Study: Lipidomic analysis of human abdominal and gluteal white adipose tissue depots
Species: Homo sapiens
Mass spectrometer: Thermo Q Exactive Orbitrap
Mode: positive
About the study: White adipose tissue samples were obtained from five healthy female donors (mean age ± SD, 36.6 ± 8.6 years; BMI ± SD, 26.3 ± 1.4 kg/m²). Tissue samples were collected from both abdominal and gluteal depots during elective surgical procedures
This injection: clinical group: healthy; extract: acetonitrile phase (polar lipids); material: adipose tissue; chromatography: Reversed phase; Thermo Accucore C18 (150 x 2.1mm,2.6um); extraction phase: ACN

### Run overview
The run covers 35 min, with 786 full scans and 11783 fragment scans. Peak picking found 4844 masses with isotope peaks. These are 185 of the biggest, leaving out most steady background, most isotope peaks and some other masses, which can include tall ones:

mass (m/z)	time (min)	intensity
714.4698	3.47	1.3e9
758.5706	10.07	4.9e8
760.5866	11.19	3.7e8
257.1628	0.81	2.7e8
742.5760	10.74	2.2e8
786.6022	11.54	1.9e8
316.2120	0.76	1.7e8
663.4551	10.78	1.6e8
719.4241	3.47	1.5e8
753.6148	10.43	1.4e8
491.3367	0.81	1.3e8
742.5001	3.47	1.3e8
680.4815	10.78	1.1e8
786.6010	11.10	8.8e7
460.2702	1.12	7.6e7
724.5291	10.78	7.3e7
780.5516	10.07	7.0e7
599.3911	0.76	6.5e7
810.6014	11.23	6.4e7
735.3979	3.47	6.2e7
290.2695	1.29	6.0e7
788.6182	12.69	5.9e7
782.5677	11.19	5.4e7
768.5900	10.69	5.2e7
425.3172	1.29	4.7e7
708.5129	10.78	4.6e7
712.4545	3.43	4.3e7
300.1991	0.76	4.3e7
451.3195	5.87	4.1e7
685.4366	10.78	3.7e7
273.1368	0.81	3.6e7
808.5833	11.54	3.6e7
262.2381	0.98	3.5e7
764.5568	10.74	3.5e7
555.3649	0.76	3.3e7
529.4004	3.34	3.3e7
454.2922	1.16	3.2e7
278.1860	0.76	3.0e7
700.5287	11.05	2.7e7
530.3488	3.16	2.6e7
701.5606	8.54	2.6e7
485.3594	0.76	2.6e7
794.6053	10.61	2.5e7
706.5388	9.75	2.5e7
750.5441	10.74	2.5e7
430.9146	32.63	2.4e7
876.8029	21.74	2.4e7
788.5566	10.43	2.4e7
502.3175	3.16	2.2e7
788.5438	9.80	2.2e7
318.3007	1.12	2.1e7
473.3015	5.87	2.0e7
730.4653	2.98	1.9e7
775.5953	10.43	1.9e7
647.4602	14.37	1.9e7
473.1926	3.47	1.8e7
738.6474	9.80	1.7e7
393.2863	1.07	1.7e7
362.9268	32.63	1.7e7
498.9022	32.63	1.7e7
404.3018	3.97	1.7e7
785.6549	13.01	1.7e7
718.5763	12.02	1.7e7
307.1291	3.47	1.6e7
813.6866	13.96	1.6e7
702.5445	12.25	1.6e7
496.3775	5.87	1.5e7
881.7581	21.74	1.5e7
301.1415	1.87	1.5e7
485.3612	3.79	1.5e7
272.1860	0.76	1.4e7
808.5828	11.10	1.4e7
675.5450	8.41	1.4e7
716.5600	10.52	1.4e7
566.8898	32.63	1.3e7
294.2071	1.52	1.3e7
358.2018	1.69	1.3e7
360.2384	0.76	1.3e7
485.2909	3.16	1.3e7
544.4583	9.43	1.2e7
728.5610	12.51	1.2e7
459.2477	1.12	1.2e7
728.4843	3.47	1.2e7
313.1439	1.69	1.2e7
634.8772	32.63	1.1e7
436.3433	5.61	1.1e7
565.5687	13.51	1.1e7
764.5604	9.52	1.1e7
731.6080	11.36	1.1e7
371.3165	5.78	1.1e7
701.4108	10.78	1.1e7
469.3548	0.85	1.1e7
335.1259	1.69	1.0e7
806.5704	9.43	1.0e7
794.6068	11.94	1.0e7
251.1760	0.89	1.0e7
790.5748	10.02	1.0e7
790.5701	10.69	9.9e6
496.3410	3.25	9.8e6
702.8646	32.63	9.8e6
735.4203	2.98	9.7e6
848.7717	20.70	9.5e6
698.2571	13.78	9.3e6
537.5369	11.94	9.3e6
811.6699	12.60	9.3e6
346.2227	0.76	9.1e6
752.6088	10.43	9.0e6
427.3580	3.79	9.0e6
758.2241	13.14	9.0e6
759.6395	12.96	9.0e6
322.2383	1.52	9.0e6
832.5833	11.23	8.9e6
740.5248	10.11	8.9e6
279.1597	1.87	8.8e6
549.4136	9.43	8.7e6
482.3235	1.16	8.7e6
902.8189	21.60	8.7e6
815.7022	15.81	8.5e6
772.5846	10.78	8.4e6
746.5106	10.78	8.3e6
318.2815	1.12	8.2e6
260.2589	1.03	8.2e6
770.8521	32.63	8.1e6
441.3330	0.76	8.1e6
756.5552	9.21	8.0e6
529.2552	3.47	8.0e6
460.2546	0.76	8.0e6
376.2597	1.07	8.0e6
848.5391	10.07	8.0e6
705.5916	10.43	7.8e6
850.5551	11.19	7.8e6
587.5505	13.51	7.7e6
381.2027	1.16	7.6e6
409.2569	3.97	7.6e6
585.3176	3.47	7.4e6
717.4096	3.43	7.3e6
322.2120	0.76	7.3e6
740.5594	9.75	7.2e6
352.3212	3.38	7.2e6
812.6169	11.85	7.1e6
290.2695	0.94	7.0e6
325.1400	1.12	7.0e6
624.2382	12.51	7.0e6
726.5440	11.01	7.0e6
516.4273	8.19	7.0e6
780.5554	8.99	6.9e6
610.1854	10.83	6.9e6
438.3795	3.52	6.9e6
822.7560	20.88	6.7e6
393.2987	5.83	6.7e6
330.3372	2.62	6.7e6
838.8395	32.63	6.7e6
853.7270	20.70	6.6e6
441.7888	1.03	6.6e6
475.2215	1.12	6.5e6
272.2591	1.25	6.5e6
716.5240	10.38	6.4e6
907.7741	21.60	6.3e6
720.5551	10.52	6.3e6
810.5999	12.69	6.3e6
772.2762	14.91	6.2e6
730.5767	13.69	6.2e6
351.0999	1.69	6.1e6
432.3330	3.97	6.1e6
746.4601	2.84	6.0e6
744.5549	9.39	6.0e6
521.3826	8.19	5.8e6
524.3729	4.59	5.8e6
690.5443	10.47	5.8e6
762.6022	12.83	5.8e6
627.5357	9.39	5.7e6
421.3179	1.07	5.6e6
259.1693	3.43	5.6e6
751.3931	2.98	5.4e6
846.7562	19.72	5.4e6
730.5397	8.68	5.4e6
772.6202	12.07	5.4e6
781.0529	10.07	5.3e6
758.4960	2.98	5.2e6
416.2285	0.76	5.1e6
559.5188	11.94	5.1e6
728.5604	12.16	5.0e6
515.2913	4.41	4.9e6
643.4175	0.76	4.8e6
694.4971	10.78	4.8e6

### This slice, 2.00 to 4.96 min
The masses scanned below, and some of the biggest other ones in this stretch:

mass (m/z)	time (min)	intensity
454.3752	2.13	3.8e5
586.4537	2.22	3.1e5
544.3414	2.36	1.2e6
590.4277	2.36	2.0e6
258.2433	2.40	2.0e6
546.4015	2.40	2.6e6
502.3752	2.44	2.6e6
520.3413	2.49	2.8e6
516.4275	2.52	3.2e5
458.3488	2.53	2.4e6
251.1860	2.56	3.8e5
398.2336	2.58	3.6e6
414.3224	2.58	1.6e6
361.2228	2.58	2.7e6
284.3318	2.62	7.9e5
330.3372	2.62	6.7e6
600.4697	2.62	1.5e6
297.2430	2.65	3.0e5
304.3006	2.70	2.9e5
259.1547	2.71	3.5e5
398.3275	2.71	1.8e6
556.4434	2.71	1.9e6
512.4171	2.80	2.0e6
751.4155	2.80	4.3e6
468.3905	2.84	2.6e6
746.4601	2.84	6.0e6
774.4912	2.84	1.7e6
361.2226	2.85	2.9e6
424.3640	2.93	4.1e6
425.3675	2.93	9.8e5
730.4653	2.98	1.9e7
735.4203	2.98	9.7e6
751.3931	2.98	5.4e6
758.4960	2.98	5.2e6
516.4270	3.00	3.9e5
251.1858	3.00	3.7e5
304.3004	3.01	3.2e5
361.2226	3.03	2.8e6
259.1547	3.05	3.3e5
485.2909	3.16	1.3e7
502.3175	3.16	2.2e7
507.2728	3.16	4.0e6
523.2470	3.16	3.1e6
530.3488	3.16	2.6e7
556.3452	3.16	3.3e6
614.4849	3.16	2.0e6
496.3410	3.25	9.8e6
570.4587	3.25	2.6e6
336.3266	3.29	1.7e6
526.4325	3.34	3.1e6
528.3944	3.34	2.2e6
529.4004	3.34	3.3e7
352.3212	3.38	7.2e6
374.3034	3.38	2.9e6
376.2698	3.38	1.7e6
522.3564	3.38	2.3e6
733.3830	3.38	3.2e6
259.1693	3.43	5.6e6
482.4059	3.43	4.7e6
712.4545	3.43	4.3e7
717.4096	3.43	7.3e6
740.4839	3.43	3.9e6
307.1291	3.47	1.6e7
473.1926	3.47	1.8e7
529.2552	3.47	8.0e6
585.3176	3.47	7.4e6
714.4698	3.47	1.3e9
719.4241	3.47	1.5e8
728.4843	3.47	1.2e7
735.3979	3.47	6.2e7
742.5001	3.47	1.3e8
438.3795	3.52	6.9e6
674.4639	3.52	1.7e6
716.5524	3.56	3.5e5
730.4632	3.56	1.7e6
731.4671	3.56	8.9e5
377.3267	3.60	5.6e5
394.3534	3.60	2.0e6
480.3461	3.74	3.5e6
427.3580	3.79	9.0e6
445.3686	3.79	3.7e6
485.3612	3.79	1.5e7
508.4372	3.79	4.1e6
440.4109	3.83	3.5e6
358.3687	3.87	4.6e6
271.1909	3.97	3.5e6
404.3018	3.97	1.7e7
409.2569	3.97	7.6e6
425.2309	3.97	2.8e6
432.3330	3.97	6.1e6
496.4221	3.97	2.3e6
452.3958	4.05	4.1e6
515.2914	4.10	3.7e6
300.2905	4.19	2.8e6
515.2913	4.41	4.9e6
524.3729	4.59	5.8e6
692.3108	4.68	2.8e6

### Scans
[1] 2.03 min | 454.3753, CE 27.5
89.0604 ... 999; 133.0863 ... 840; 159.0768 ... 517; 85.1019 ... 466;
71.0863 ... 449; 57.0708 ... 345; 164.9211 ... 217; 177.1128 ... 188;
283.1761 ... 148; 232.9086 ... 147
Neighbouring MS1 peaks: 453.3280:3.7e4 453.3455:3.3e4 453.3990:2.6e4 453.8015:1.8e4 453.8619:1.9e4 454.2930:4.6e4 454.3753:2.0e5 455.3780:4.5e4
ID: [M+NH4]+ of C23H48O7; a weak lead is CCCCCCCCCCCOCCOCCOCCOCCOCCOCCO or something close to it. Class: Organooxygen compounds.
Assigned peaks: 57.0708: C4H9+; 71.0863: C5H11+; 85.1019: C6H13+; 89.0604: C4H9O2+; 133.0863: C6H13O3+; 177.1128: C8H17O4+; 283.1761: C12H27O7+ (loss of C11H25N)

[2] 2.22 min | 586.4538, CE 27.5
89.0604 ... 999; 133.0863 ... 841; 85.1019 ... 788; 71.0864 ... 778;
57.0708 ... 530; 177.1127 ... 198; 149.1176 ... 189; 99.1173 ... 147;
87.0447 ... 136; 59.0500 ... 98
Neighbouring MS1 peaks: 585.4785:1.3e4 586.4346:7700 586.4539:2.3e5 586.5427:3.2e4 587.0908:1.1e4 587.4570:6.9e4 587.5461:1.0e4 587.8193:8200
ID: [M+NH4]+ of C29H60O10; a weak lead is CCCCCCCCCCCOCCOCCOCCOCCOCCOCCOCCOCCOCCO or something close to it. Class: Organooxygen compounds.
Assigned peaks: 57.0708: C4H9+; 59.0500: C3H7O+; 71.0864: C5H11+; 85.1019: C6H13+; 87.0447: C4H7O2+; 89.0604: C4H9O2+; 99.1173: C7H15+; 133.0863: C6H13O3+; 149.1176: C7H17O3+; 177.1127: C8H17O4+

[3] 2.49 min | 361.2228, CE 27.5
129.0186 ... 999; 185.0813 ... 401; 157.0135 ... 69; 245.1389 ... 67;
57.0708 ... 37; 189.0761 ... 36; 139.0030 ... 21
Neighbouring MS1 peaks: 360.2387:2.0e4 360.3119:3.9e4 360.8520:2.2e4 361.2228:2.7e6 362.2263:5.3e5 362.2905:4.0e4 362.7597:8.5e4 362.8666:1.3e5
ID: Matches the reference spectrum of Tributyl citrate. Formula C18H32O7, ion [M+H]+, structure CCCCOC(=O)CC(O)(CC(=O)OCCCC)C(=O)OCCCC. Class: Organic acids and derivatives / Carboxylic acids and derivatives.
Assigned peaks: 57.0708: C4H9+ (*CCCC); 129.0186: C5H5O4+; 157.0135: C6H5O5+; 185.0813: C9H13O4+ (loss of C9H20O3)

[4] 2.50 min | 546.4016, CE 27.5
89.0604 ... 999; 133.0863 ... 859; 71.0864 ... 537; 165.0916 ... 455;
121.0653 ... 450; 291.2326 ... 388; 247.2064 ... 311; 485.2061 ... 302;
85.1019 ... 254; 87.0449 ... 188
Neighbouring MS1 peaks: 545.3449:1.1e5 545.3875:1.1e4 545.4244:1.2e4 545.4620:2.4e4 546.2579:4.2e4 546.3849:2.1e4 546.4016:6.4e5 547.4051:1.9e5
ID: Likely formula C29H52O8 ([M+NH4]+, ion C29H56NO8+). Class: Phenol ethers.
Possible structures for C29H52O8 [M+NH4]+ (probability): CCCCCCCCCc1ccc(OCCOCCOCCOCCOCCOCCOCCO)cc1 0.49; CCCCCCC(C)(C)c1ccc(OCCOCCOCCOCCOCCOCCOCCO)cc1 0.06; CCC(C)CCC(CC)c1ccc(OCCOCCOCCOCCOCCOCCOCCO)cc1 0.05; CC(C)CCCCCCc1ccc(OCCOCCOCCOCCOCCOCCOCCO)cc1 0.03; other 0.37
Assigned peaks: 71.0864: C5H11+; 85.1019: C6H13+; 87.0449: C4H7O2+; 121.0653: C8H9O+; 165.0916: C10H13O2+; 247.2064: C17H27O+; 291.2326: C19H31O2+

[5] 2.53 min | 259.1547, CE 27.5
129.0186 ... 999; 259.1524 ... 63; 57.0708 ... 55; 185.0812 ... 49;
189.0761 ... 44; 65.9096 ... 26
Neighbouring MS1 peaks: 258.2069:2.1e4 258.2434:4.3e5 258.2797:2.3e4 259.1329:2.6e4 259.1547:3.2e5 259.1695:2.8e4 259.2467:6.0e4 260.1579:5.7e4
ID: Likely formula C13H22O5 ([M+H]+, ion C13H23O5+). Class: Keto acids and derivatives.
Possible structures for C13H22O5 [M+H]+ (probability): bis(2-methylpropyl) 3-oxopentanedioate, CC(C)COC(=O)CC(=O)CC(=O)OCC(C)C 0.09; dibutyl 3-oxopentanedioate, CCCCOC(=O)CC(=O)CC(=O)OCCCC 0.08; dibutyl 2-acetylpropanedioate, CCCCOC(=O)C(C(C)=O)C(=O)OCCCC 0.06; bis(2-methylpropyl) 2-acetylpropanedioate, CC(=O)C(C(=O)OCC(C)C)C(=O)OCC(C)C 0.05; other 0.72
Assigned peaks: 57.0708: C4H9+; 129.0186: C5H5O4+ (loss of C8H18O); 185.0812: C9H13O4+ (loss of C4H10O); 189.0761: C8H13O5+ (loss of C5H10); 259.1524: C13H23O5+ (precursor)

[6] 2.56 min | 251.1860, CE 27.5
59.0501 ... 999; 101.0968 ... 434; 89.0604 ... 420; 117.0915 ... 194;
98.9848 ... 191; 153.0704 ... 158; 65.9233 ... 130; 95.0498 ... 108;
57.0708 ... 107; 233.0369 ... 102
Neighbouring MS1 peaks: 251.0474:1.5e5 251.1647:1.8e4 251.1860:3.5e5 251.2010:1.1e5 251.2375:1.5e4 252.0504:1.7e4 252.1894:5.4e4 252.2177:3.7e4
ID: Likely formula C12H26O5 ([M+H]+, ion C12H27O5+).
Assigned peaks: 57.0708: C4H9+ (loss of C8H18O5); 59.0501: C3H7O+ (loss of C9H20O4); 89.0604: C4H9O2+ (loss of C8H18O3); 95.0498: C6H7O+; 101.0968: C6H13O+ (loss of C6H14O4); 117.0915: C6H13O2+ (loss of C6H14O3)

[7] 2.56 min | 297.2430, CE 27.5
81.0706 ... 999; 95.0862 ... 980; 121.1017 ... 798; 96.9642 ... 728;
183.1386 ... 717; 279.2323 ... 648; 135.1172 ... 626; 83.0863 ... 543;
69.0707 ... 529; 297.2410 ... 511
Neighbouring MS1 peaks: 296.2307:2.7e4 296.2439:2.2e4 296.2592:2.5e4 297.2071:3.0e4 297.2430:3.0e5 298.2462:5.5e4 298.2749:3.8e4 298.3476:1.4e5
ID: Composition C18H33O3+; not identified further.
Assigned peaks: 69.0707: C5H9+; 81.0706: C6H9+; 83.0863: C6H11+; 95.0862: C7H11+; 121.1017: C9H13+ (loss of C9H20O3); 135.1172: C10H15+ (loss of C8H18O3); 183.1386: C11H19O2+ (loss of C7H14O); 279.2323: C18H31O2+ (loss of H2O); 297.2410: C18H33O3+ (precursor)

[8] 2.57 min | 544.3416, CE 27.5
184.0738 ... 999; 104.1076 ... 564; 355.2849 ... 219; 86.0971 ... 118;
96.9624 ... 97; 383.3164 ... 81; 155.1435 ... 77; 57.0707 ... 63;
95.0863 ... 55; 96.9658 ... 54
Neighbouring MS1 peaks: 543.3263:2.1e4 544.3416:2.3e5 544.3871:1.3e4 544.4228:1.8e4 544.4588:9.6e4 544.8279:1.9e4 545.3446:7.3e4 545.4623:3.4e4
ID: Fragments are those of a lysophosphatidylcholine. Mass fits LPC 20:4, C28H50NO7P, as [M+H]+.
Assigned peaks: 57.0707: C4H9+; 86.0971: C5H12N+; 95.0863: C7H11+; 104.1076: C5H14NO+; 155.1435: C10H19O+; 184.0738: C5H15NO4P+; 355.2849: C21H39O4+ (loss of C7H12NO3P); 383.3164: C23H43O4+ (loss of C5H8NO3P)

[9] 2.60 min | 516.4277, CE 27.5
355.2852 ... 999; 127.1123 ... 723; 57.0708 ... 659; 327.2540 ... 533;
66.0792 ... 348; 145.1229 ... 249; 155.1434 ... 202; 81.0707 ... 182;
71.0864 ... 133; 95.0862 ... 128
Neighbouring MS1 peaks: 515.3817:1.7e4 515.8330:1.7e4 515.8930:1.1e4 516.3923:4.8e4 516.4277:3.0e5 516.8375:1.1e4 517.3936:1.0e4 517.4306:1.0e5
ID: Likely formula C29H54O6 ([M+NH4]+, ion C29H58NO6+). Class: Glycerolipids.
Assigned peaks: 57.0708: C4H9+; 71.0864: C5H11+; 81.0707: C6H9+; 95.0862: C7H11+; 127.1123: C8H15O+; 145.1229: C8H17O2+; 155.1434: C10H19O+; 327.2540: C19H35O4+ (loss of C10H23NO2); 355.2852: C21H39O4+ (loss of C8H19NO2)

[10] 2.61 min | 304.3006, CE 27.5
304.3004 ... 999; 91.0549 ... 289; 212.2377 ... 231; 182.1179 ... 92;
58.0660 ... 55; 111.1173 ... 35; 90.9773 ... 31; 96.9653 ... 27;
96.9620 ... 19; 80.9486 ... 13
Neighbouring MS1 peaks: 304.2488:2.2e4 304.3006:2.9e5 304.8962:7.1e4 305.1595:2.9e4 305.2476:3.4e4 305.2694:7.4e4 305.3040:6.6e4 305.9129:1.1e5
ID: [M]+ of C21H38N: Benzododecinium, CCCCCCCCCCCC[N+](C)(C)Cc1ccccc1, or an isomer much like it. Class: Benzene and substituted derivatives.
Assigned peaks: 58.0660: C3H8N+; 91.0549: C7H7+; 111.1173: C8H15+ (loss of C13H23N); 212.2377: C14H30N+ (loss of C7H8); 304.3004: C21H38N+ (precursor)

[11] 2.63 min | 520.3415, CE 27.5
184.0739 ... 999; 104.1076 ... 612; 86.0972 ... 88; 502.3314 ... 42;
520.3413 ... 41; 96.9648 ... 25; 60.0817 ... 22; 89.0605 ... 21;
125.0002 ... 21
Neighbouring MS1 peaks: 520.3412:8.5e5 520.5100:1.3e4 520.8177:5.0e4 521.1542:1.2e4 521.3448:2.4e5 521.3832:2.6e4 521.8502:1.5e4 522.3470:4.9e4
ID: lysophosphatidylcholine; LPC 18:2; C26H50NO7P; [M+H]+.
Assigned peaks: 86.0972: C5H12N+; 104.1076: C5H14NO+; 184.0739: C5H15NO4P+; 502.3314: C26H49NO6P+ (loss of H2O); 520.3413: C26H51NO7P+ (precursor)

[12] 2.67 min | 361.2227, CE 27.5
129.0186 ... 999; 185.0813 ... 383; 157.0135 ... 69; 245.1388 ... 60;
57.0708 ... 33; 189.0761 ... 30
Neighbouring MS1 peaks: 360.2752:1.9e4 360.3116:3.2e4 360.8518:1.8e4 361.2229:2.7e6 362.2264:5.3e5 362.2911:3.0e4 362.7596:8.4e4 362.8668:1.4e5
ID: Level 2: Tributyl citrate | C18H32O7 | [M+H]+ | CCCCOC(=O)CC(O)(CC(=O)OCCCC)C(=O)OCCCC. (Organic acids and derivatives > Carboxylic acids and derivatives).
Assigned peaks: 57.0708: C4H9+ (*CCCC); 129.0186: C5H5O4+; 157.0135: C6H5O5+; 185.0813: C9H13O4+ (loss of C9H20O3)

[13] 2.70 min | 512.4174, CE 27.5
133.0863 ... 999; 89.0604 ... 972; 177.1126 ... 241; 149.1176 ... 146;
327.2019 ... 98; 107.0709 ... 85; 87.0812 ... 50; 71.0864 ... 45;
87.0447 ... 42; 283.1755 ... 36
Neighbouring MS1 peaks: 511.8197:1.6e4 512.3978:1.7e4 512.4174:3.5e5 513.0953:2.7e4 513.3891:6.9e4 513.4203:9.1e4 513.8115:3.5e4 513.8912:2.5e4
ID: Likely formula C26H54O8 ([M+NH4]+, ion C26H58NO8+). Class: Organooxygen compounds.
Possible structures for C26H54O8 [M+NH4]+ (probability): Dodecylheptaglycol, CCCCCCCCCCCCOCCOCCOCCOCCOCCOCCOCCO 0.17; CCCCCCCCCCC(C)OCCOCCOCCOCCOCCOCCOCCO (in silico) 0.04; other 0.79
Assigned peaks: 71.0864: C5H11+; 87.0447: C4H7O2+; 87.0812: C5H11O+; 89.0604: C4H9O2+; 107.0709: C4H11O3+; 133.0863: C6H13O3+; 149.1176: C7H17O3+; 177.1126: C8H17O4+; 327.2019: C14H31O8+ (loss of C12H27N)

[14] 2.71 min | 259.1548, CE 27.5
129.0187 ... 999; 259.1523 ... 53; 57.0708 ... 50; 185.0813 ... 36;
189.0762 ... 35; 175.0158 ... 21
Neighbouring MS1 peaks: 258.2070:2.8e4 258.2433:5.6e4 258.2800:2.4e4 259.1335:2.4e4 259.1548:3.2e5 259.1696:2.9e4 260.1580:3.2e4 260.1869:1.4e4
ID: Likely formula C13H22O5 ([M+H]+, ion C13H23O5+). Class: Keto acids and derivatives.
Possible structures for C13H22O5 [M+H]+ (probability): bis(2-methylpropyl) 3-oxopentanedioate, CC(C)COC(=O)CC(=O)CC(=O)OCC(C)C 0.09; dibutyl 3-oxopentanedioate, CCCCOC(=O)CC(=O)CC(=O)OCCCC 0.08; dibutyl 2-acetylpropanedioate, CCCCOC(=O)C(C(C)=O)C(=O)OCCCC 0.06; bis(2-methylpropyl) 2-acetylpropanedioate, CC(=O)C(C(=O)OCC(C)C)C(=O)OCC(C)C 0.05; other 0.72
Assigned peaks: 57.0708: C4H9+; 129.0187: C5H5O4+ (loss of C8H18O); 259.1523: C13H23O5+ (precursor)

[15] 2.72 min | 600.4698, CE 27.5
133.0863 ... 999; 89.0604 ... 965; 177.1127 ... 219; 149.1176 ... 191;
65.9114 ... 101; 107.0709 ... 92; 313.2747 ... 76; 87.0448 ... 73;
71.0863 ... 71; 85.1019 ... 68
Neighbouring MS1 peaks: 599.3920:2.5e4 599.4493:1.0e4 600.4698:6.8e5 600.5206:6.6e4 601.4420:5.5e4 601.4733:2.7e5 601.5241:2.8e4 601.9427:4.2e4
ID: [M+NH4]+ of C30H62O10. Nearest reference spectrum Polidocanol, CCCCCCCCCCCCOCCOCCOCCOCCOCCOCCOCCOCCOCCO; the fit is partial, so an isomer is as likely. Chain isomers are possible. (Organic oxygen compounds > Organooxygen compounds).
Assigned peaks: 71.0863: C5H11+; 85.1019: C6H13+; 87.0448: C4H7O2+; 89.0604: C4H9O2+; 107.0709: C4H11O3+; 133.0863: C6H13O3+; 177.1127: C8H17O4+

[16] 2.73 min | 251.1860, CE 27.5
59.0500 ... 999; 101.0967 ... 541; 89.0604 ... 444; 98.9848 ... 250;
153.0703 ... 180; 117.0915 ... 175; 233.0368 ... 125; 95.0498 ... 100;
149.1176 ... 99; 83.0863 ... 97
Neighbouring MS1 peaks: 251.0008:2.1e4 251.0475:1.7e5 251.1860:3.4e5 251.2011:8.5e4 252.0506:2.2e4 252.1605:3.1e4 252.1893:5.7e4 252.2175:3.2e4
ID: Likely formula C12H26O5 ([M+H]+, ion C12H27O5+).
Assigned peaks: 59.0500: C3H7O+ (loss of C9H20O4); 83.0863: C6H11+; 89.0604: C4H9O2+ (loss of C8H18O3); 95.0498: C6H7O+; 101.0967: C6H13O+ (loss of C6H14O4); 117.0915: C6H13O2+ (loss of C6H14O3); 149.1176: C7H17O3+ (loss of C5H10O2)

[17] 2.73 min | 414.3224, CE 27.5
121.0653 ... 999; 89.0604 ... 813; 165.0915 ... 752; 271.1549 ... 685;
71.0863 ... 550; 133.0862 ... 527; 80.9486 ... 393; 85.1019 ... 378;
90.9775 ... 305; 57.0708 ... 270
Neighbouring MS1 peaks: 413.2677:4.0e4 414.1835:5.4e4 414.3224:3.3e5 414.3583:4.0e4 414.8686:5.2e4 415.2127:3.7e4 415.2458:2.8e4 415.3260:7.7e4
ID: Likely formula C23H40O5 ([M+NH4]+, ion C23H44NO5+).
Assigned peaks: 57.0708: C4H9+; 71.0863: C5H11+; 85.1019: C6H13+; 121.0653: C8H9O+; 165.0915: C10H13O2+; 271.1549: C14H23O5+ (loss of C9H21N)

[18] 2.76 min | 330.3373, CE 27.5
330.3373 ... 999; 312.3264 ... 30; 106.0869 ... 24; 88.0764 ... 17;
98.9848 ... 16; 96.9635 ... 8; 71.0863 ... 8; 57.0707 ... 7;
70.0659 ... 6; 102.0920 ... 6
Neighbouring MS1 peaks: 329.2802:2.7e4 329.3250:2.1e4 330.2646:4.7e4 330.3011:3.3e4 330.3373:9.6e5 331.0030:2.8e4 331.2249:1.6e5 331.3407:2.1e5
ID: Composition C20H44NO2+; not identified further.
Assigned peaks: 57.0707: C4H9+; 71.0863: C5H11+; 312.3264: C20H42NO+ (loss of H2O); 330.3373: C20H44NO2+ (precursor)

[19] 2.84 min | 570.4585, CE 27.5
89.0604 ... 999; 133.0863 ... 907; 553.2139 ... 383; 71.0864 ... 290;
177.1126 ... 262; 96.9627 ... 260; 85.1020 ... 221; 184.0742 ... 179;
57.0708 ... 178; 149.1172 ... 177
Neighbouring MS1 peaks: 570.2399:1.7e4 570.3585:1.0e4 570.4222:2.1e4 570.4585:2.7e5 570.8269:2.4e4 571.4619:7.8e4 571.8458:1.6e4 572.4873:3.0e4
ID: Likely formula C29H60O9 ([M+NH4]+, ion C29H64NO9+). Class: Organooxygen compounds.
Possible structures for C29H60O9 [M+NH4]+ (probability): CCCCCCCCCCCCCOCCOCCOCCOCCOCCOCCOCCOCCO 0.12; CCCCCCCCCCCC(C)OCCOCCOCCOCCOCCOCCOCCOCCO 0.10; CCCCCCCCCCOCCOCCOCCOCCOCCOCCOCCOCCOC(C)C 0.05; CC(C)CCCCCCCCCCOCCOCCOCCOCCOCCOCCOCCOCCO 0.03; other 0.70
Assigned peaks: 57.0708: C4H9+; 71.0864: C5H11+; 85.1020: C6H13+; 89.0604: C4H9O2+; 133.0863: C6H13O3+; 149.1172: C7H17O3+; 177.1126: C8H17O4+

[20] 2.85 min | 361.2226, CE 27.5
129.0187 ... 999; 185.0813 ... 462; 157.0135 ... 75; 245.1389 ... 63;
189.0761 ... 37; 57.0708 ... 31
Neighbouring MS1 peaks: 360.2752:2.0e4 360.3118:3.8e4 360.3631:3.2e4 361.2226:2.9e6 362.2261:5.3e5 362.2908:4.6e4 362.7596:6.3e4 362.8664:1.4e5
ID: C18H32O7, seen as [M+H]+. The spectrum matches Tributyl citrate, CCCCOC(=O)CC(O)(CC(=O)OCCCC)C(=O)OCCCC (MSI level 2). Compound class: Organic acids and derivatives > Carboxylic acids and derivatives.
Assigned peaks: 57.0708: C4H9+ (*CCCC); 129.0187: C5H5O4+; 157.0135: C6H5O5+; 185.0813: C9H13O4+ (loss of C9H20O3)

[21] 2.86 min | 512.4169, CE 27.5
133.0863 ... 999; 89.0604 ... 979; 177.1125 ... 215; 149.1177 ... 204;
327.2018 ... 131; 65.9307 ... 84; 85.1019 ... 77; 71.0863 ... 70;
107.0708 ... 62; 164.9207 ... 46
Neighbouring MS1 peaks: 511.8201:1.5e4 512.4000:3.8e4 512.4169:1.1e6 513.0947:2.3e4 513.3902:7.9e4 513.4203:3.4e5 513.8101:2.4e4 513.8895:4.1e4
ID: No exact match. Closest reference: Polidocanol, CCCCCCCCCCCCOCCOCCOCCOCCOCCOCCOCCOCCOCCO ([M+NH4]+ 600.4681), shifted by -88.0524 (-C4H8O2). That gives C26H54O8 ([M+NH4]+). Treat the relationship as a lead only.
Assigned peaks: 71.0863: C5H11+; 85.1019: C6H13+; 89.0604: C4H9O2+; 107.0708: C4H11O3+; 133.0863: C6H13O3+; 177.1125: C8H17O4+; 327.2018: C14H31O8+ (loss of C12H27N)

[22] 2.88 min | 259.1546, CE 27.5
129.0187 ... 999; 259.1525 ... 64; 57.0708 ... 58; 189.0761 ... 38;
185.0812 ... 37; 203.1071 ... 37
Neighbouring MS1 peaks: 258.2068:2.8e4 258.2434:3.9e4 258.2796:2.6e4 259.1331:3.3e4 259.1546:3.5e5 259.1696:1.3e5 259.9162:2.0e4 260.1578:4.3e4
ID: Likely formula C13H22O5 ([M+H]+, ion C13H23O5+). Class: Keto acids and derivatives.
Possible structures for C13H22O5 [M+H]+ (probability): bis(2-methylpropyl) 3-oxopentanedioate, CC(C)COC(=O)CC(=O)CC(=O)OCC(C)C 0.09; dibutyl 3-oxopentanedioate, CCCCOC(=O)CC(=O)CC(=O)OCCCC 0.08; dibutyl 2-acetylpropanedioate, CCCCOC(=O)C(C(C)=O)C(=O)OCCCC 0.06; bis(2-methylpropyl) 2-acetylpropanedioate, CC(=O)C(C(=O)OCC(C)C)C(=O)OCC(C)C 0.05; other 0.72
Assigned peaks: 57.0708: C4H9+; 129.0187: C5H5O4+ (loss of C8H18O); 259.1525: C13H23O5+ (precursor)

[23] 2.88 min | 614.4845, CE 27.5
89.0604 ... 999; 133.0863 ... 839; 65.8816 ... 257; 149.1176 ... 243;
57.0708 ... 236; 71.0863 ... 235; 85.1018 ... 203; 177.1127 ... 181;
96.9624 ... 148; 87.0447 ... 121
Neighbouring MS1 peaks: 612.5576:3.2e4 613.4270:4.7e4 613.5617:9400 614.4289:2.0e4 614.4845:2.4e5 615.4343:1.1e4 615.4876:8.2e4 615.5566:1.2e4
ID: Likely formula C31H64O10 ([M+NH4]+, ion C31H68NO10+). Class: Organooxygen compounds.
Possible structures for C31H64O10 [M+NH4]+ (probability): CCCCCCCCCCCCCOCCOCCOCCOCCOCCOCCOCCOCCOCCO 0.45; CC(C)CCCCCCCCCCOCCOCCOCCOCCOCCOCCOCCOCCOCCO 0.07; CCCCCCCCCCCOCC(C)OCC(C)OCCOCCOCCOCCOCCOCCOCCO 0.05; CCCCCCCCCCOCCOCCOCCOCCOCCOCCOCCOCCOCCOC(C)C 0.05; CCCCCCCCCCCCOCC(C)OCCOCCOCCOCCOCCOCCOCCOCCO (in silico) 0.03; other 0.35
Assigned peaks: 57.0708: C4H9+; 71.0863: C5H11+; 85.1018: C6H13+; 87.0447: C4H7O2+; 89.0604: C4H9O2+; 133.0863: C6H13O3+; 149.1176: C7H17O3+; 177.1127: C8H17O4+

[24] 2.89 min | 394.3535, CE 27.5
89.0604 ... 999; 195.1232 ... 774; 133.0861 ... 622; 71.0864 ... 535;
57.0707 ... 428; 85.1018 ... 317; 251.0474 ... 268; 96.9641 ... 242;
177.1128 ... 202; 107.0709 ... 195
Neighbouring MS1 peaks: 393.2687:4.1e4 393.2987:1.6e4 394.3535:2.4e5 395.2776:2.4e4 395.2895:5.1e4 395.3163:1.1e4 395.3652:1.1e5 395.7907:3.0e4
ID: Likely formula C21H44O5 ([M+NH4]+, ion C21H48NO5+). Class: Organooxygen compounds.
Assigned peaks: 57.0707: C4H9+; 71.0864: C5H11+; 85.1018: C6H13+; 107.0709: C4H11O3+; 195.1232: C8H19O5+ (loss of C13H29N)

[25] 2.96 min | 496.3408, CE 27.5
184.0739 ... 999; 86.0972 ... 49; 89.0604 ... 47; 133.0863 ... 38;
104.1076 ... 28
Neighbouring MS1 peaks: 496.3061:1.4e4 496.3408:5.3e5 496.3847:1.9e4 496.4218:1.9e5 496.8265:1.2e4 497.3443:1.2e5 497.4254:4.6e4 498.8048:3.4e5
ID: lysophosphatidylcholine; LPC 16:0; C24H50NO7P; [M+H]+.
Assigned peaks: 86.0972: C5H12N+; 184.0739: C5H15NO4P+

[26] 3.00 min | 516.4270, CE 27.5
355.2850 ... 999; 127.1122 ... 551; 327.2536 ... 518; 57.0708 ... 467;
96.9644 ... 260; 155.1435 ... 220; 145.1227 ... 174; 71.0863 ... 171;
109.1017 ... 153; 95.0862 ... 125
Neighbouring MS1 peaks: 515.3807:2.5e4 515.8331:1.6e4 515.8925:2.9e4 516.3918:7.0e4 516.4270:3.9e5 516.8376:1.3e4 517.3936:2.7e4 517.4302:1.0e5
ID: Likely formula C29H54O6 ([M+NH4]+, ion C29H58NO6+). Class: Glycerolipids.
Assigned peaks: 57.0708: C4H9+; 71.0863: C5H11+; 95.0862: C7H11+; 109.1017: C8H13+; 127.1122: C8H15O+; 145.1227: C8H17O2+; 155.1435: C10H19O+; 327.2536: C19H35O4+ (loss of C10H23NO2); 355.2850: C21H39O4+ (loss of C8H19NO2)

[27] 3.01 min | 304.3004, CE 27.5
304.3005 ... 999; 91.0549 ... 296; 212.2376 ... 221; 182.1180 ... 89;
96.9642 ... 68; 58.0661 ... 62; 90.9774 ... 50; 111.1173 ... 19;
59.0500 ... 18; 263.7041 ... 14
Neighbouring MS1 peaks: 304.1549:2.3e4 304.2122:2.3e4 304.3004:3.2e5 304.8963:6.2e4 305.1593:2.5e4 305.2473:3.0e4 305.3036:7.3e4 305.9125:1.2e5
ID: [M]+ of C21H38N: Benzododecinium, CCCCCCCCCCCC[N+](C)(C)Cc1ccccc1, or an isomer much like it. Class: Benzene and substituted derivatives.
Assigned peaks: 58.0661: C3H8N+; 91.0549: C7H7+; 111.1173: C8H15+ (loss of C13H23N); 212.2376: C14H30N+ (loss of C7H8); 304.3005: C21H38N+ (precursor)

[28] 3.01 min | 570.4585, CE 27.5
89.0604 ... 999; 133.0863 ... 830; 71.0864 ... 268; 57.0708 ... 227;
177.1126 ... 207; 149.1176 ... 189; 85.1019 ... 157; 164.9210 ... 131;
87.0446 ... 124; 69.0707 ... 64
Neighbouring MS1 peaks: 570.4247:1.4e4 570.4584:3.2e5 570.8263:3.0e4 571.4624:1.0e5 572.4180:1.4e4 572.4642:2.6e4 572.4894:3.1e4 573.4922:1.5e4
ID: Likely formula C29H60O9 ([M+NH4]+, ion C29H64NO9+). Class: Organooxygen compounds.
Possible structures for C29H60O9 [M+NH4]+ (probability): CCCCCCCCCCCCCOCCOCCOCCOCCOCCOCCOCCOCCO 0.12; CCCCCCCCCCCC(C)OCCOCCOCCOCCOCCOCCOCCOCCO 0.10; CCCCCCCCCCOCCOCCOCCOCCOCCOCCOCCOCCOC(C)C 0.05; CC(C)CCCCCCCCCCOCCOCCOCCOCCOCCOCCOCCOCCO 0.03; other 0.70
Assigned peaks: 57.0708: C4H9+; 69.0707: C5H9+; 71.0864: C5H11+; 85.1019: C6H13+; 87.0446: C4H7O2+; 89.0604: C4H9O2+; 133.0863: C6H13O3+; 149.1176: C7H17O3+; 177.1126: C8H17O4+

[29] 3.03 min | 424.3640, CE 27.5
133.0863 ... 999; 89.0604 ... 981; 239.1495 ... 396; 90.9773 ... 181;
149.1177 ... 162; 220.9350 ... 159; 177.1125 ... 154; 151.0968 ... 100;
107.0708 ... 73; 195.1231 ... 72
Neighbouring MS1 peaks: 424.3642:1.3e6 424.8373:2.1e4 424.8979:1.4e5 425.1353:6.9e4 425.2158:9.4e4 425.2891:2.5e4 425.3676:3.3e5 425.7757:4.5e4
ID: [M+NH4]+ of C22H46O6: Laureth-5, CCCCCCCCCCCCOCCOCCOCCOCCOCCO, or an isomer much like it. Class: Organooxygen compounds.
Possible structures for C22H46O6 [M+NH4]+ (probability): Laureth-5, CCCCCCCCCCCCOCCOCCOCCOCCOCCO 0.31; CCCCCCCCCCC(C)OCCOCCOCCOCCOCCO 0.11; other 0.58
Assigned peaks: 107.0708: C4H11O3+; 149.1177: C7H17O3+; 151.0968: C6H15O4+; 195.1231: C8H19O5+; 239.1495: C10H23O6+ (loss of C12H27N)

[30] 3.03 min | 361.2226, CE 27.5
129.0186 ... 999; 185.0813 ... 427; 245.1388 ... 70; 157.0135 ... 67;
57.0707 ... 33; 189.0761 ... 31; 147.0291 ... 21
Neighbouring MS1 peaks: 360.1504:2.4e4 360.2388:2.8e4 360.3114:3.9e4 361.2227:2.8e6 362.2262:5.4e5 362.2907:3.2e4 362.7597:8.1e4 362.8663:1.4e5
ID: Neutral formula C18H32O7 ([M+H]+); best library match Tributyl citrate, SMILES CCCCOC(=O)CC(O)(CC(=O)OCCCC)C(=O)OCCCC. Belongs to Organic acids and derivatives > Carboxylic acids and derivatives.
Assigned peaks: 57.0707: C4H9+ (*CCCC); 129.0186: C5H5O4+; 157.0135: C6H5O5+; 185.0813: C9H13O4+ (loss of C9H20O3)

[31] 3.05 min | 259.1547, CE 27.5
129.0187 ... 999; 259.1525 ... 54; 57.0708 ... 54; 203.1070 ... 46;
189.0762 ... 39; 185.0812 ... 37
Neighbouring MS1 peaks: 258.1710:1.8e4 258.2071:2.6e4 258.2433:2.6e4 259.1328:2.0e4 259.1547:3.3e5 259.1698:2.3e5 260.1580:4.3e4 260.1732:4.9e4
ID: Likely formula C13H22O5 ([M+H]+, ion C13H23O5+). Class: Keto acids and derivatives.
Possible structures for C13H22O5 [M+H]+ (probability): bis(2-methylpropyl) 3-oxopentanedioate, CC(C)COC(=O)CC(=O)CC(=O)OCC(C)C 0.09; dibutyl 3-oxopentanedioate, CCCCOC(=O)CC(=O)CC(=O)OCCCC 0.08; dibutyl 2-acetylpropanedioate, CCCCOC(=O)C(C(C)=O)C(=O)OCCCC 0.06; bis(2-methylpropyl) 2-acetylpropanedioate, CC(=O)C(C(=O)OCC(C)C)C(=O)OCC(C)C 0.05; other 0.72
Assigned peaks: 57.0708: C4H9+; 129.0187: C5H5O4+ (loss of C8H18O); 259.1525: C13H23O5+ (precursor)

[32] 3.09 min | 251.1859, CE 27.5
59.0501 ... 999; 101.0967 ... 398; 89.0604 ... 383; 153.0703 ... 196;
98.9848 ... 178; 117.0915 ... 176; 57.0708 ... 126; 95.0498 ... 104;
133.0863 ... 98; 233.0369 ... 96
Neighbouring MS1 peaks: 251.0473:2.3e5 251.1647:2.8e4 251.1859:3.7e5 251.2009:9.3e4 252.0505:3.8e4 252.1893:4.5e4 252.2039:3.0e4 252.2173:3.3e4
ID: Likely formula C12H26O5 ([M+H]+, ion C12H27O5+).
Assigned peaks: 57.0708: C4H9+ (loss of C8H18O5); 59.0501: C3H7O+ (loss of C9H20O4); 89.0604: C4H9O2+ (loss of C8H18O3); 95.0498: C6H7O+; 101.0967: C6H13O+ (loss of C6H14O4); 117.0915: C6H13O2+ (loss of C6H14O3); 133.0863: C6H13O3+ (loss of C6H14O2)

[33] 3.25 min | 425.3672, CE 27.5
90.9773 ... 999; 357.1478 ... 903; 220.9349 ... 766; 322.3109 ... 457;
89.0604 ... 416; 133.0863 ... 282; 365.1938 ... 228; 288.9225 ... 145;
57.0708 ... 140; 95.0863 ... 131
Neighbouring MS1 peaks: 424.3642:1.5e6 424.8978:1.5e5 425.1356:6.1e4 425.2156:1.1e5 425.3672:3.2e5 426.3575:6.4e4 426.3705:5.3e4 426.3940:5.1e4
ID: Composition C22H50NO6+; not identified further. What was isolated is the M+1 isotope of that ion. The spectrum may be mixed.

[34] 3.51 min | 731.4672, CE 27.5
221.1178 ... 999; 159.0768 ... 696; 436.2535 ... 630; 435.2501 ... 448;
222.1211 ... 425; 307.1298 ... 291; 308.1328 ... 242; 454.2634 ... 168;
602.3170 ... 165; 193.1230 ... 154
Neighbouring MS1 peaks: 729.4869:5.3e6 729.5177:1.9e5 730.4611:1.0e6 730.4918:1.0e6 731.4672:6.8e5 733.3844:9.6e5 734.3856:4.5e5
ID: Fragments with one fitting formula: 159.0768 C6H11N2O3+. Formula: undetermined. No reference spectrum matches.

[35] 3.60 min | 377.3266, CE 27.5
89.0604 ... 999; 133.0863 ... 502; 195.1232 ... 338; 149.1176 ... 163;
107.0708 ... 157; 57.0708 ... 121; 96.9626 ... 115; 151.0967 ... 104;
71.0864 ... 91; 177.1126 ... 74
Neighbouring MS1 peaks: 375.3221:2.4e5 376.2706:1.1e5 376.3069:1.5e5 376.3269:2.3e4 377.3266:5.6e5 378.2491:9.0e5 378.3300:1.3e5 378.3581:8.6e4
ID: This mass peaks at the same time as that of scan 24, and together they fit one molecule, C21H44O5, as [M+NH4]+ there and [M+H]+ here. [M+H]+ of C21H44O5; a weak lead is 2-[2-[2-(2-tridecoxyethoxy)ethoxy]ethoxy]ethanol, CCCCCCCCCCCCCOCCOCCOCCOCCO or something close to it. Class: Organooxygen compounds.
Assigned peaks: 57.0708: C4H9+; 71.0864: C5H11+; 107.0708: C4H11O3+; 149.1176: C7H17O3+; 151.0967: C6H15O4+; 195.1232: C8H19O5+ (loss of C13H26)

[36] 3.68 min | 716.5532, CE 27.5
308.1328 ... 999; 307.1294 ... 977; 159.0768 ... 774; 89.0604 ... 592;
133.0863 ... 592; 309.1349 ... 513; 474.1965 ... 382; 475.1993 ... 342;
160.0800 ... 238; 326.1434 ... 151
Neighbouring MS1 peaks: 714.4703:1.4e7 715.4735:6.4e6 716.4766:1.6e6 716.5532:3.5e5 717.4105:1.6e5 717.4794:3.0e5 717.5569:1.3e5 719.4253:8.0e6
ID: Ion formula probably C36H78NO12+. The call may need more than this one scan. The spectrum may be mixed.

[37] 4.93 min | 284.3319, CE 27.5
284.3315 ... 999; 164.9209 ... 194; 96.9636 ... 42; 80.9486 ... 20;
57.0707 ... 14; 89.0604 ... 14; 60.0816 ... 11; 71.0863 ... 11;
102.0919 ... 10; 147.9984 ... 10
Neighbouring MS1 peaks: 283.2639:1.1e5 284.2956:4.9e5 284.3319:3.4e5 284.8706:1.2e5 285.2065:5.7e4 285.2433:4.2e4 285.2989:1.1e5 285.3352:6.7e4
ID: Ion formula probably C19H42N+. The call may need more than this one scan. The spectrum may be mixed.

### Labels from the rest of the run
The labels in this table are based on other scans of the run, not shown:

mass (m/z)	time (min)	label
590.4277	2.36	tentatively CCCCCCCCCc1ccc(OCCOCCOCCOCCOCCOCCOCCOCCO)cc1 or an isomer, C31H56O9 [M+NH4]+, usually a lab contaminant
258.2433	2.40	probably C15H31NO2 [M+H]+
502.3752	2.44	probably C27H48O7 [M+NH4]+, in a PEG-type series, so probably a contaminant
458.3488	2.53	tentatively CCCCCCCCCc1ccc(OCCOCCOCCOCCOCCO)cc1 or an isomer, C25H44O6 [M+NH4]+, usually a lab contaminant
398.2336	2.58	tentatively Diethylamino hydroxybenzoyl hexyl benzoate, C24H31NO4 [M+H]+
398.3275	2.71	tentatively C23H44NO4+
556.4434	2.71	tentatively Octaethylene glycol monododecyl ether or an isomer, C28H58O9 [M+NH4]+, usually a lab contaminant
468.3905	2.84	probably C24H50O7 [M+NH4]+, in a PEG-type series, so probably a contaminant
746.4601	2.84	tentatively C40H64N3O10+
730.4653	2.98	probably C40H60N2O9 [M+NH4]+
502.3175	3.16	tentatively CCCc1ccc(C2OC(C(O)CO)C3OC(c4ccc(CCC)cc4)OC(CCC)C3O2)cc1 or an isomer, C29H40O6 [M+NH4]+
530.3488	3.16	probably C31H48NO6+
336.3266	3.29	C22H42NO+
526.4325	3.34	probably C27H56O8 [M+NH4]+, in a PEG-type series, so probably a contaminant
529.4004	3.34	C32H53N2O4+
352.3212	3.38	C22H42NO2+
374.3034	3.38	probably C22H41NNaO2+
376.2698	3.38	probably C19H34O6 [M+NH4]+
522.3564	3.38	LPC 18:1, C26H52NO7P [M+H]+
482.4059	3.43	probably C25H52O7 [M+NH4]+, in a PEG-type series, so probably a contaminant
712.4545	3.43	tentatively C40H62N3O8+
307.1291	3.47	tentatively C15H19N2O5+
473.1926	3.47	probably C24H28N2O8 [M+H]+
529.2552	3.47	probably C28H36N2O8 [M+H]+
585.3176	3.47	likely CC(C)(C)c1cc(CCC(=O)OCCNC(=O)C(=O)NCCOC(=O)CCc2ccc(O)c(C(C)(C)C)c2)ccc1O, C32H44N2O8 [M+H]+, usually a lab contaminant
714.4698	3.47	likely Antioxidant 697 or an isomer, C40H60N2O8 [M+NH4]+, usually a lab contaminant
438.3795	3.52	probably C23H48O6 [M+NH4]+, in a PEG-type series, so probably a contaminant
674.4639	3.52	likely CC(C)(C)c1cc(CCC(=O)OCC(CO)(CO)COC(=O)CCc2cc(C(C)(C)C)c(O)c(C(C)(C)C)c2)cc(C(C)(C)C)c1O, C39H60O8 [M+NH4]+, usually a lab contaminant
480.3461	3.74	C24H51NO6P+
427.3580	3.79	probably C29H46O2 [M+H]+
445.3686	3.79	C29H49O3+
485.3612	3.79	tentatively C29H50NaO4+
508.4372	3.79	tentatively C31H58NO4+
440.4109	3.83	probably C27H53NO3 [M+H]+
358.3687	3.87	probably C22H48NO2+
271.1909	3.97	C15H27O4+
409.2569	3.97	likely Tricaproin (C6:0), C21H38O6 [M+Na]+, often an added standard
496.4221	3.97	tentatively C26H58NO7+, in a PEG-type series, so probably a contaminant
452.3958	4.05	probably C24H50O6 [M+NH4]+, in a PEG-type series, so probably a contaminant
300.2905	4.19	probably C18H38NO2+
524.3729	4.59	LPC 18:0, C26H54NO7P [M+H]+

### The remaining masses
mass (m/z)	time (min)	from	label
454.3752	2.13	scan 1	tentatively CCCCCCCCCCCOCCOCCOCCOCCOCCOCCO or an isomer, C23H48O7 [M+NH4]+, usually a lab contaminant
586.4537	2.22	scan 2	tentatively CCCCCCCCCCCOCCOCCOCCOCCOCCOCCOCCOCCOCCO or an isomer, C29H60O10 [M+NH4]+, usually a lab contaminant
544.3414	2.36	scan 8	LPC 20:4, C28H50NO7P [M+H]+
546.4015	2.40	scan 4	probably C29H52O8 [M+NH4]+, in a PEG-type series, so probably a contaminant
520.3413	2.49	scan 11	LPC 18:2, C26H50NO7P [M+H]+
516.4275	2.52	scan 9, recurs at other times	probably C29H54O6 [M+NH4]+ (perhaps background, or a peak's tail)
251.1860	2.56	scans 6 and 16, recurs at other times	probably C12H26O5 [M+H]+ (perhaps background, or a peak's tail)
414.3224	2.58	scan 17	probably C23H40O5 [M+NH4]+, in a PEG-type series, so probably a contaminant
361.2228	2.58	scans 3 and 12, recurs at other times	putatively Tributyl citrate, C18H32O7 [M+H]+, usually a lab contaminant (perhaps background, or a peak's tail)
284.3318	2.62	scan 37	tentatively C19H42N+ (the spectrum may be mixed)
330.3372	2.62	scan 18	C20H44NO2+
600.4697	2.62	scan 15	tentatively Polidocanol or an isomer, C30H62O10 [M+NH4]+, usually a lab contaminant
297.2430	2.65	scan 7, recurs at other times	C18H33O3+ (perhaps background, or a peak's tail)
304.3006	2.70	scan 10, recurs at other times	Benzododecinium or an isomer, C21H38N [M]+, usually a lab contaminant (perhaps background, or a peak's tail)
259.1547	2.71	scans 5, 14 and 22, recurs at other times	probably C13H22O5 [M+H]+ (perhaps background, or a peak's tail)
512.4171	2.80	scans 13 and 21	probably C26H54O8 [M+NH4]+, in a PEG-type series, so probably a contaminant
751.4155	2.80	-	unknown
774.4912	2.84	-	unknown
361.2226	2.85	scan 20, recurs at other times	putatively Tributyl citrate, C18H32O7 [M+H]+, usually a lab contaminant (perhaps background, or a peak's tail)
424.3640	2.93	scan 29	Laureth-5 or an isomer, C22H46O6 [M+NH4]+, usually a lab contaminant
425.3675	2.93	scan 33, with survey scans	probably an isotope peak of 424.3640
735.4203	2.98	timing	probably [M+Na]+ of the molecule that gives 730.4653 (C40H60N2O9)
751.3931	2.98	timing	probably [M+K]+ of the molecule that gives 730.4653 (C40H60N2O9)
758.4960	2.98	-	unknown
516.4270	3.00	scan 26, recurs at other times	probably C29H54O6 [M+NH4]+ (perhaps background, or a peak's tail)
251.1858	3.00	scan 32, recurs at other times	probably C12H26O5 [M+H]+ (perhaps background, or a peak's tail)
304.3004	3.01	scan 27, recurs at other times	Benzododecinium or an isomer, C21H38N [M]+, usually a lab contaminant (perhaps background, or a peak's tail)
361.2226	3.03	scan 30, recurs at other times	putatively Tributyl citrate, C18H32O7 [M+H]+, usually a lab contaminant (perhaps background, or a peak's tail)
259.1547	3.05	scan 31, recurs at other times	probably C13H22O5 [M+H]+ (perhaps background, or a peak's tail)
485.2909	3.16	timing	probably [M+H]+ of the molecule that gives 502.3175 (C29H40O6)
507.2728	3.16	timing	probably [M+Na]+ of the molecule that gives 502.3175 (C29H40O6)
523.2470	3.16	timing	probably [M+K]+ of the molecule that gives 502.3175 (C29H40O6)
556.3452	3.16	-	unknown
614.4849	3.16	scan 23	probably C31H64O10 [M+NH4]+
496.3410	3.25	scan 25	LPC 16:0, C24H50NO7P [M+H]+
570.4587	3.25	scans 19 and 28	probably C29H60O9 [M+NH4]+, in a PEG-type series, so probably a contaminant
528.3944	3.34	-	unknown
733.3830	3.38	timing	probably [M+K]+ of the molecule that gives 712.4545 (tentatively C40H58N2O8)
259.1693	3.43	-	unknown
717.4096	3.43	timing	probably [M+Na]+ of the molecule that gives 712.4545 (tentatively C40H58N2O8)
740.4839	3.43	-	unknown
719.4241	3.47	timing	probably [M+Na]+ of the molecule that gives 714.4698 (likely Antioxidant 697 or an isomer), usually a lab contaminant
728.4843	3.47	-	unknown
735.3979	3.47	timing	probably [M+K]+ of the molecule that gives 714.4698 (likely Antioxidant 697 or an isomer), usually a lab contaminant
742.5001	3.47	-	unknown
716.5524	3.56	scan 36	tentatively C36H78NO12+ (the spectrum may be mixed), in a PEG-type series, so probably a contaminant
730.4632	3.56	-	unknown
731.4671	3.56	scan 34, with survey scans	probably an isotope peak of 730.4632
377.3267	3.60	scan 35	tentatively 2-[2-[2-(2-tridecoxyethoxy)ethoxy]ethoxy]ethanol or an isomer, C21H44O5 [M+H]+, usually a lab contaminant
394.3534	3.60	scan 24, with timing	probably [M+NH4]+ of the molecule that gives 377.3267 (C21H44O5), usually a lab contaminant
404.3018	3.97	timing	probably [M+NH4]+ of the molecule that gives 409.2569 (likely Tricaproin (C6:0)), often an added standard
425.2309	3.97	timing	probably [M+K]+ of the molecule that gives 409.2569 (likely Tricaproin (C6:0)), often an added standard
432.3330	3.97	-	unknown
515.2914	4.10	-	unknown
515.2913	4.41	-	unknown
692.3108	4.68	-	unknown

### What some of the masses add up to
- At 2.98 min, 3 masses probably come from one molecule, C40H60N2O9: 730.4653 [M+NH4]+, 735.4203 [M+Na]+ and 751.3931 [M+K]+.
- At 3.16 min, 4 masses probably come from one molecule, tentatively CCCc1ccc(C2OC(C(O)CO)C3OC(c4ccc(CCC)cc4)OC(CCC)C3O2)cc1 or an isomer (C29H40O6): 502.3175 [M+NH4]+, 485.2909 [M+H]+, 507.2728 [M+Na]+ and 523.2470 [M+K]+.
- At 3.43 min, 3 masses probably come from one molecule, C40H58N2O8: 712.4545 [M+NH4]+, 717.4096 [M+Na]+ and 733.3830 [M+K]+.
- At 3.47 min, 3 masses probably come from one molecule, likely Antioxidant 697 or an isomer (C40H60N2O8), usually a lab contaminant: 714.4698 [M+NH4]+, 719.4241 [M+Na]+ and 735.3979 [M+K]+.
- At 3.60 min, 2 masses probably come from one molecule, tentatively 2-[2-[2-(2-tridecoxyethoxy)ethoxy]ethoxy]ethanol or an isomer (C21H44O5), usually a lab contaminant: 377.3267 [M+H]+ and 394.3534 [M+NH4]+.
- At 3.97 min, 3 masses probably come from one molecule, likely Tricaproin (C6:0) (C21H38O6), often an added standard: 409.2569 [M+Na]+, 404.3018 [M+NH4]+ and 425.2309 [M+K]+.